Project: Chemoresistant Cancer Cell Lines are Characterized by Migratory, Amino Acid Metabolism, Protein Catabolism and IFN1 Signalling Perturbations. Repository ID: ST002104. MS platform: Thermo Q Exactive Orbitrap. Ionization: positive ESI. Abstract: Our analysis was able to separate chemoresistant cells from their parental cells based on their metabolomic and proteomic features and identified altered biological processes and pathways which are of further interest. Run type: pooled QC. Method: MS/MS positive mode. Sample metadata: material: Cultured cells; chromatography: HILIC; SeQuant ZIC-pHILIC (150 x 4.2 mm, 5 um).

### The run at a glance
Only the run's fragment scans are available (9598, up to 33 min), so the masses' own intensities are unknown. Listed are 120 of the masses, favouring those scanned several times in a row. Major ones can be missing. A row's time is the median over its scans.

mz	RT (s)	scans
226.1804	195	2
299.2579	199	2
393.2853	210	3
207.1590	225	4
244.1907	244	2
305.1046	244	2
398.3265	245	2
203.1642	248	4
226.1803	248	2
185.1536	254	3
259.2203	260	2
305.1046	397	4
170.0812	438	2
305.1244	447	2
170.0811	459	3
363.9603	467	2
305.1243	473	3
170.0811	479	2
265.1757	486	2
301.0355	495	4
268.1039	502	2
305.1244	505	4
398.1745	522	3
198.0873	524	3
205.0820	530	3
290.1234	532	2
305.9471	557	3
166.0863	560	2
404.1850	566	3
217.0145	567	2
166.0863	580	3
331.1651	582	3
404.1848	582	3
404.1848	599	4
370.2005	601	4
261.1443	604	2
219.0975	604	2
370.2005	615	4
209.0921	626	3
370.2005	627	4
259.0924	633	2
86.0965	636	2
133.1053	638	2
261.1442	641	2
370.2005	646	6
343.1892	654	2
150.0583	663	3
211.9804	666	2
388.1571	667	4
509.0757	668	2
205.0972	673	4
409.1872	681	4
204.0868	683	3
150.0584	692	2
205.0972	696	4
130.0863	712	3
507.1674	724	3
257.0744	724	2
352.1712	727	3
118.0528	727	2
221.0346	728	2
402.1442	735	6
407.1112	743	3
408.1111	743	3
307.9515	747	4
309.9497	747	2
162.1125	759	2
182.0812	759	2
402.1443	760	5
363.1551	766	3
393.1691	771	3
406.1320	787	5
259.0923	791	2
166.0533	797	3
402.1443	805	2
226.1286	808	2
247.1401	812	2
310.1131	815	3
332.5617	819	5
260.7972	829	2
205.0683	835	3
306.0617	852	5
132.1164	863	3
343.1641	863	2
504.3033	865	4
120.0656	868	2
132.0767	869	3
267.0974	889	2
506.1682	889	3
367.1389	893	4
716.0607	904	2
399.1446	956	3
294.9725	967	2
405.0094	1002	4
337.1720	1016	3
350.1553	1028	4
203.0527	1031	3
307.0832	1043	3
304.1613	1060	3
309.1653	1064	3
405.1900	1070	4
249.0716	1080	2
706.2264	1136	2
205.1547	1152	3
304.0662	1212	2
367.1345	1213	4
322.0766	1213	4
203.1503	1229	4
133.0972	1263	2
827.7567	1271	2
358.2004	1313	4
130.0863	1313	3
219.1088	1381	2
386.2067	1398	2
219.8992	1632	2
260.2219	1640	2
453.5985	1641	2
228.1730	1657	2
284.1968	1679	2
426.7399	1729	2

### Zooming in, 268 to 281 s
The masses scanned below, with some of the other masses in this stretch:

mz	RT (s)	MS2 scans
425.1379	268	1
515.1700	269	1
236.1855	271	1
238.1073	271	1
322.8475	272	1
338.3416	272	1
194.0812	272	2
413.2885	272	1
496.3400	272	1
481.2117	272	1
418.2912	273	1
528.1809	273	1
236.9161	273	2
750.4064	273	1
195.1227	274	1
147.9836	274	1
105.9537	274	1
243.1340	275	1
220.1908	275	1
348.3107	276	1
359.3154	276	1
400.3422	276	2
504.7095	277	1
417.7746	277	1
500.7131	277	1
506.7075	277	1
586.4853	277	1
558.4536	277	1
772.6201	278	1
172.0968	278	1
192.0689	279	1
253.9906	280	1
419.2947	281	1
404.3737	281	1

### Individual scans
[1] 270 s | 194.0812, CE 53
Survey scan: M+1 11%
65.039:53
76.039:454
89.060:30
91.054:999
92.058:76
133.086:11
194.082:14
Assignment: Tentatively Phenylacetylglycine, O=C(O)CNC(=O)Cc1ccccc1 or a related isomer (C10H11NO3, [M+H]+). Estimated probability 0.66. Class: Carboxylic acids and derivatives.
Peak assignments:
  65.039: C5H5+ loss of C5H7NO3
  76.039: C2H6NO2+ loss of C8H6O
  91.054: C7H7+ loss of C3H5NO3
  194.082: precursor
Chance of each structure for C10H11NO3 [M+H]+:
  Phenylacetylglycine, O=C(O)CNC(=O)Cc1ccccc1 (46%)
  none of these (54%)

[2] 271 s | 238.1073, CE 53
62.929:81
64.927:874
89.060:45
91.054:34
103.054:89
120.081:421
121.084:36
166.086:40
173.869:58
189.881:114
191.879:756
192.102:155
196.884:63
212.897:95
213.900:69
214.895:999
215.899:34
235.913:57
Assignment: Ion formula probably C12H16NO4+. Much of the strong signal is not assigned to this ion. The spectrum may be mixed.

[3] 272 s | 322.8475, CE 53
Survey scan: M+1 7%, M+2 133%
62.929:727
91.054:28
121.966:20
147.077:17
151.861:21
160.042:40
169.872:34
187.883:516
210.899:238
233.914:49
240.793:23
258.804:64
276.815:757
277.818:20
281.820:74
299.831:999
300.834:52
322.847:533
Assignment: Likely inorganic or metal-containing ion. Estimated probability 0.80.

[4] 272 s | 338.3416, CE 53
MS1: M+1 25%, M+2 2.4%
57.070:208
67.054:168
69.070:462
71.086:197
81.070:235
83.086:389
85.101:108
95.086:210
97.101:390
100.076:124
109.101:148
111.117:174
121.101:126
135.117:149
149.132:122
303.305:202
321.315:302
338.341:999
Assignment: C22H44NO+; most likely C22H43NO as [M+H]+. No structure assigned. Estimated probability 0.94. Class: Fatty Acyls.
Peak assignments:
  57.070: C4H9+
  67.054: C5H7+
  69.070: C5H9+
  71.086: C5H11+
  81.070: C6H9+
  83.086: C6H11+
  85.101: C6H13+
  95.086: C7H11+
  97.101: C7H13+
  100.076: C5H10NO+
  109.101: C8H13+
  111.117: C8H15+
  121.101: C9H13+
  135.117: C10H15+
  149.132: C11H17+
  303.305: C22H39+ loss of H2O + NH3
  321.315: C22H41O+ loss of NH3
  338.341: precursor

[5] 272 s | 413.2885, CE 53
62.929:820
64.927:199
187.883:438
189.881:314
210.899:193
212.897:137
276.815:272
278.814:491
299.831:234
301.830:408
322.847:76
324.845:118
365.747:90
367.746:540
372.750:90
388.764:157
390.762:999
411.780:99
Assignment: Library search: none. No confident formula. The spectrum may be mixed.

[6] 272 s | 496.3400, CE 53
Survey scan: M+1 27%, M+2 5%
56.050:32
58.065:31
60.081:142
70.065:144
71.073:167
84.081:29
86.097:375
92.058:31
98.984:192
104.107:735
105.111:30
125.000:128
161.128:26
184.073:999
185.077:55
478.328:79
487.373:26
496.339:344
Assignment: lysophosphatidylcholine; LPC 16:0; C24H50NO7P; [M+H]+.
Peak assignments:
  60.081: C3H10N+
  70.065: C4H8N+
  86.097: C5H12N+
  98.984: H4O4P+
  104.107: C5H14NO+
  125.000: C2H6O4P+
  184.073: C5H15NO4P+
  496.339: precursor

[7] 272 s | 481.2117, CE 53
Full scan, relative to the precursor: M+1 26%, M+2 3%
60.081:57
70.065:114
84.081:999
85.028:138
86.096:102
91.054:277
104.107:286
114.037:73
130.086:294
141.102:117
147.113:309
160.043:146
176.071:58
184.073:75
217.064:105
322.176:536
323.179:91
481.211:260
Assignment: Tentatively penicilloyl polylysine, CC1(C)SC(C(NC(=O)Cc2ccccc2)C(=O)NCCCCC(N)C(=O)O)NC1C(=O)O or a related isomer (C22H32N4O6S, [M+H]+). Estimated probability 0.51. Class: Carboxylic acids and derivatives.
Peak assignments:
  60.081: C3H10N+
  70.065: C4H8N+
  84.081: C5H10N+
  85.028: C4H5O2+
  86.096: C5H12N+
  91.054: C7H7+
  104.107: C5H14NO+
  114.037: C5H8NS+
  130.086: C6H12NO2+
  141.102: C7H13N2O+
  147.113: C6H15N2O2+
  160.043: C6H10NO2S+
  176.071: C10H10NO2+
  217.064: C8H13N2O3S+
  322.176: C16H24N3O4+ loss of C6H9NO2S
  481.211: precursor
Chance of each structure for C22H32N4O6S [M+H]+:
  penicilloyl polylysine, CC1(C)SC(C(NC(=O)Cc2ccccc2)C(=O)NCCCCC(N)C(=O)O)NC1C(=O)O (31%)
  none of these (69%)

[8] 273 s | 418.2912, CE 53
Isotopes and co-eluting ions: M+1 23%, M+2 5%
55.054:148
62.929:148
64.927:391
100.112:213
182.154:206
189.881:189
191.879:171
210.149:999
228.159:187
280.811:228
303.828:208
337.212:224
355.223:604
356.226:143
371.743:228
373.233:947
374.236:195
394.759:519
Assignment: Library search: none. Formula candidates: C20H40N3O6+ 0.43. Mass differences fit C2H7N to 373.233. By mass alone: 100.112 C6H14N+, 55.054 C4H7+.

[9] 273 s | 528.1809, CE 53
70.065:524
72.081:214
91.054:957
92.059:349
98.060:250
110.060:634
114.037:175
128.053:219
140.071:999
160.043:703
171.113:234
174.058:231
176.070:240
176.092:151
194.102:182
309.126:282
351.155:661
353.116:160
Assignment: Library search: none. No confident formula. By mass alone: 171.113 C8H15N2O2+, 140.071 C7H10NO2+, 110.060 C6H8NO+, 98.060 C5H8NO+, 91.054 C7H7+, 72.081 C4H10N+, 70.065 C4H8N+. Often a marker: 91.054 (benzyl or tropylium), 70.065 (proline immonium); isomers are possible. The spectrum may be mixed.

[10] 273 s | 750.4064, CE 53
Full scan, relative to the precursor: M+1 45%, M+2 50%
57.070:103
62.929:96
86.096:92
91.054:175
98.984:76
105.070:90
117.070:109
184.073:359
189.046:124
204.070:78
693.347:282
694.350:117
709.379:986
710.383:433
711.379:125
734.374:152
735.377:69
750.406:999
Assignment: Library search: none. No confident formula. By mass alone: 117.070 C9H9+, 105.070 C8H9+, 91.054 C7H7+, 86.096 C5H12N+, 57.070 C4H9+. Often a marker: 91.054 (benzyl or tropylium); isomers are possible.

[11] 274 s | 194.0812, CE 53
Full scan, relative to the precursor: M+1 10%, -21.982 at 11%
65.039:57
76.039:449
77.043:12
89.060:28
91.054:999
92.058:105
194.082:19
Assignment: Tentatively Phenylacetylglycine, O=C(O)CNC(=O)Cc1ccccc1 or a related isomer (C10H11NO3, [M+H]+). Estimated probability 0.66. Class: Carboxylic acids and derivatives.
Peak assignments:
  65.039: C5H5+ loss of C5H7NO3
  76.039: C2H6NO2+ loss of C8H6O
  91.054: C7H7+ loss of C3H5NO3
  194.082: precursor
Chance of each structure for C10H11NO3 [M+H]+:
  Phenylacetylglycine, O=C(O)CNC(=O)Cc1ccccc1 (46%)
  none of these (54%)

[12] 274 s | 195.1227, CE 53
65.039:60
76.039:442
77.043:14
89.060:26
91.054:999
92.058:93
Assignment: Ion formula probably C8H19O5+. Estimated probability 0.82. The spectrum may be mixed.
Peak assignments:
  65.039: C5H5+
  91.054: C7H7+

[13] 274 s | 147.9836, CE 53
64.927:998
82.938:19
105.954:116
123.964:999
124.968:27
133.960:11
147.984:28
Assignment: Likely inorganic or metal-containing ion. Estimated probability 0.80.

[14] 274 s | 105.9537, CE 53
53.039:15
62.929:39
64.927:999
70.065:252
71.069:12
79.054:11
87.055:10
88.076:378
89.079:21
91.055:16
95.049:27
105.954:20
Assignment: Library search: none. No confident formula.

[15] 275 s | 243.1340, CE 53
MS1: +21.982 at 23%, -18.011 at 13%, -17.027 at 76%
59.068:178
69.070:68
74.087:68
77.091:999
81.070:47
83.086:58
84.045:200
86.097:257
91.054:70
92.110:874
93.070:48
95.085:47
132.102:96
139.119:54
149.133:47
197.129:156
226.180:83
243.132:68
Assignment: Ion formula probably C11H19N2O4+. Much of the strong signal is not assigned to this ion.

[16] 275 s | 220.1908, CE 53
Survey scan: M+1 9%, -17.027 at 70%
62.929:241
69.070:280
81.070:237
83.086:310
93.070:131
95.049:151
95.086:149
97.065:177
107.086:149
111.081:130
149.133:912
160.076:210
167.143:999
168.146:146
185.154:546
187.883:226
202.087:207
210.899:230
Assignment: C11H26NO3+; most likely C11H22O3 as [M+NH4]+. No structure assigned. Estimated probability 0.98.
Peak assignments:
  69.070: C5H9+
  81.070: C6H9+
  83.086: C6H11+
  93.070: C7H9+
  95.049: C6H7O+
  95.086: C7H11+
  97.065: C6H9O+
  107.086: C8H11+
  111.081: C7H11O+
  149.133: C11H17+
  167.143: C11H19O+ loss of 2 H2O + NH3
  185.154: C11H21O2+ loss of H2O + NH3
Chance of each structure for C11H22O3 [M+NH4]+:
  10-hydroxyundecanoic acid, CC(O)CCCCCCCCC(=O)O (11%)
  11-hydroxyundecanoic acid, O=C(O)CCCCCCCCCCO (4%)
  5-hydroxyundecanoic acid, CCCCCCC(O)CCCC(=O)O (3%)
  none of these (82%)

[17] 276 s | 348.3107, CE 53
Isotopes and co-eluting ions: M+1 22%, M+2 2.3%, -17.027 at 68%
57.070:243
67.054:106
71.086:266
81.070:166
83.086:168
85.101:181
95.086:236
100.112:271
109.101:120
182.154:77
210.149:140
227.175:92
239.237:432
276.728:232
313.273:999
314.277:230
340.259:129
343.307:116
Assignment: The ion is C19H42NO4+. Estimated probability 1.00. Class: Glycerolipids.
Peak assignments:
  57.070: C4H9+
  67.054: C5H7+
  71.086: C5H11+
  81.070: C6H9+
  83.086: C6H11+
  85.101: C6H13+
  95.086: C7H11+
  109.101: C8H13+
  182.154: C11H20NO+
  239.237: C16H31O+
  313.273: C19H37O3+ loss of H2O + NH3

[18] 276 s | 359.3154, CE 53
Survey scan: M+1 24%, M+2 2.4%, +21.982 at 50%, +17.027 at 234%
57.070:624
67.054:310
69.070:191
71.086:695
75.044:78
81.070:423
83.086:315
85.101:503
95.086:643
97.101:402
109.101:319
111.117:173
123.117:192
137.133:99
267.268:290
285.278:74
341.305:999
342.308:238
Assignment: C21H43O4+; most likely C21H42O4 as [M+H]+. No structure assigned. Estimated probability 0.99. Class: Glycerolipids.
Peak assignments:
  57.070: C4H9+
  67.054: C5H7+
  69.070: C5H9+
  71.086: C5H11+
  75.044: C3H7O2+
  81.070: C6H9+
  83.086: C6H11+
  85.101: C6H13+
  95.086: C7H11+
  97.101: C7H13+
  109.101: C8H13+
  111.117: C8H15+
  123.117: C9H15+
  137.133: C10H17+
  267.268: C18H35O+ loss of C3H8O3
  285.278: C18H37O2+ loss of C3H6O2
  341.305: C21H41O3+ loss of H2O

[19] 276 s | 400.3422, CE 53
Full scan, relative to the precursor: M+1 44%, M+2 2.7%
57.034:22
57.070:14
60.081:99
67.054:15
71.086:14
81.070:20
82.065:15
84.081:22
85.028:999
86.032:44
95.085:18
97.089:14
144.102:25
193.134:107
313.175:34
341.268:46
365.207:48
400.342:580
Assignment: The ion is C23H46NO4+. Estimated probability 1.00. Class: Fatty Acyls.
Peak assignments:
  60.081: C3H10N+
  85.028: C4H5O2+
  400.342: precursor

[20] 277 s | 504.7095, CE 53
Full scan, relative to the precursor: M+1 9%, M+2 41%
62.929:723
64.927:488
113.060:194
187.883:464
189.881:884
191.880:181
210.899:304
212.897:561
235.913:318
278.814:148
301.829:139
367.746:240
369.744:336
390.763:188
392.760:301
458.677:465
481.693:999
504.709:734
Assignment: Likely inorganic or metal-containing ion. Estimated probability 0.80.

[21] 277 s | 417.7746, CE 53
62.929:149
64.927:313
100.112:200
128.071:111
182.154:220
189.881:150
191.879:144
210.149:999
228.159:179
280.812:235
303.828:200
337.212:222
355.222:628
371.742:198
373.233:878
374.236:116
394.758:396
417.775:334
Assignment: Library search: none. No confident formula. By mass alone: 128.071 C6H10NO2+, 100.112 C6H14N+. The spectrum may be mixed.

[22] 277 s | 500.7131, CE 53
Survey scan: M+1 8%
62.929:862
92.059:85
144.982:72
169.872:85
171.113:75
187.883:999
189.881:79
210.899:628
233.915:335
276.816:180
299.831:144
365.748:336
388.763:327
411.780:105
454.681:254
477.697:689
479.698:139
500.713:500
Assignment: Likely inorganic or metal-containing ion. Estimated probability 0.80.

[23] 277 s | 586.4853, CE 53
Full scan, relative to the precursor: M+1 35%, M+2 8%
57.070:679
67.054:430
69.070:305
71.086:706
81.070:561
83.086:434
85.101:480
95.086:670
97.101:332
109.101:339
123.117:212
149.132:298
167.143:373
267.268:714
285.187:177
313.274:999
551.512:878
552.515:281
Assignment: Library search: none. No confident formula. By mass alone: 167.143 C11H19O+, 149.132 C11H17+, 123.117 C9H15+, 109.101 C8H13+, 97.101 C7H13+, 95.086 C7H11+, 85.101 C6H13+, 83.086 C6H11+, 81.070 C6H9+, 71.086 C5H11+, 69.070 C5H9+, 67.054 C5H7+, 57.070 C4H9+.

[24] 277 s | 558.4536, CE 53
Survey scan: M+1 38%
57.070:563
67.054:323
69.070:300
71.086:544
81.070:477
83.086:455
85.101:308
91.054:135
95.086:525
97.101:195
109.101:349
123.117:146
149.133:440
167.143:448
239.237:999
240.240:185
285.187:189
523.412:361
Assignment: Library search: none. No confident formula. By mass alone: 167.143 C11H19O+, 149.133 C11H17+, 123.117 C9H15+, 109.101 C8H13+, 97.101 C7H13+, 95.086 C7H11+, 91.054 C7H7+, 85.101 C6H13+, 83.086 C6H11+, 81.070 C6H9+, 71.086 C5H11+, 69.070 C5H9+, 67.054 C5H7+, 57.070 C4H9+.

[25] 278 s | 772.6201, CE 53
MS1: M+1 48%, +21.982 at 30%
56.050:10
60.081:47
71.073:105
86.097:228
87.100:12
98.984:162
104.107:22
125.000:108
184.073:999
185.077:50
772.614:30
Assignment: [M+H]+ of PC O-36:2, C44H86NO7P (rule-based lipid annotation).
Peak assignments:
  60.081: C3H10N+
  86.097: C5H12N+
  98.984: H4O4P+
  125.000: C2H6O4P+
  184.073: C5H15NO4P+
  772.614: precursor

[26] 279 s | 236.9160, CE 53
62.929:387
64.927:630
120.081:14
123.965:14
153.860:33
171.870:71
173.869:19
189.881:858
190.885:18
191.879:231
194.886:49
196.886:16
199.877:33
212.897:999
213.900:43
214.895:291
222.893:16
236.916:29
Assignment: Likely inorganic or metal-containing ion. Estimated probability 0.80.

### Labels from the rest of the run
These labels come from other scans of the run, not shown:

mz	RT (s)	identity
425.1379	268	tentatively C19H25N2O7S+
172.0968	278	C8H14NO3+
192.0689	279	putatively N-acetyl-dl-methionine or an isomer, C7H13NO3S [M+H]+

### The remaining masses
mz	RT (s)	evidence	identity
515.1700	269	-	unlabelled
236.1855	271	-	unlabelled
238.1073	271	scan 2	tentatively C12H16NO4+ (the spectrum may be mixed)
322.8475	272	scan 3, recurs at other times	probably an inorganic or metal-containing ion (perhaps background, or a peak's tail)
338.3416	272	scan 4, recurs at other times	probably C22H43NO [M+H]+ (perhaps background, or a peak's tail)
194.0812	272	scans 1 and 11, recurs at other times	tentatively Phenylacetylglycine or an isomer, C10H11NO3 [M+H]+ (perhaps background, or a peak's tail)
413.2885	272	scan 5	unlabelled
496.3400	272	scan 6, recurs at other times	LPC 16:0, C24H50NO7P [M+H]+ (perhaps background, or a peak's tail)
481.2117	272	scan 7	tentatively penicilloyl polylysine or an isomer, C22H32N4O6S [M+H]+
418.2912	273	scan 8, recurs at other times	unlabelled (perhaps background, or a peak's tail)
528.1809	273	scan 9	unlabelled
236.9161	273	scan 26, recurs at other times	probably an inorganic or metal-containing ion (perhaps background, or a peak's tail)
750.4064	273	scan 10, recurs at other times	unlabelled (perhaps background, or a peak's tail)
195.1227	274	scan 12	tentatively C8H19O5+ (the spectrum may be mixed)
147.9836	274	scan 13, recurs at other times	probably an inorganic or metal-containing ion (perhaps background, or a peak's tail)
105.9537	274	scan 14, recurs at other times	unlabelled (perhaps background, or a peak's tail)
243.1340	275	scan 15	tentatively C11H19N2O4+ (the spectrum may be mixed)
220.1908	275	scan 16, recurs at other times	probably C11H22O3 [M+NH4]+ (perhaps background, or a peak's tail)
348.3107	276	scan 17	C19H42NO4+
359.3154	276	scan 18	probably C21H42O4 [M+H]+
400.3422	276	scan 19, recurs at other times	C23H46NO4+ (perhaps background, or a peak's tail)
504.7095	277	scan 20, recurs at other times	probably an inorganic or metal-containing ion (perhaps background, or a peak's tail)
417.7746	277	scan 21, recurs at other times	unlabelled (perhaps background, or a peak's tail)
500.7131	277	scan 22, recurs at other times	probably an inorganic or metal-containing ion (perhaps background, or a peak's tail)
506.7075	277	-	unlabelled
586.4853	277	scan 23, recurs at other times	unlabelled (perhaps background, or a peak's tail)
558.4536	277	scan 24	unlabelled
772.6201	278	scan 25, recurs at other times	PC O-36:2, C44H86NO7P [M+H]+ (perhaps background, or a peak's tail)
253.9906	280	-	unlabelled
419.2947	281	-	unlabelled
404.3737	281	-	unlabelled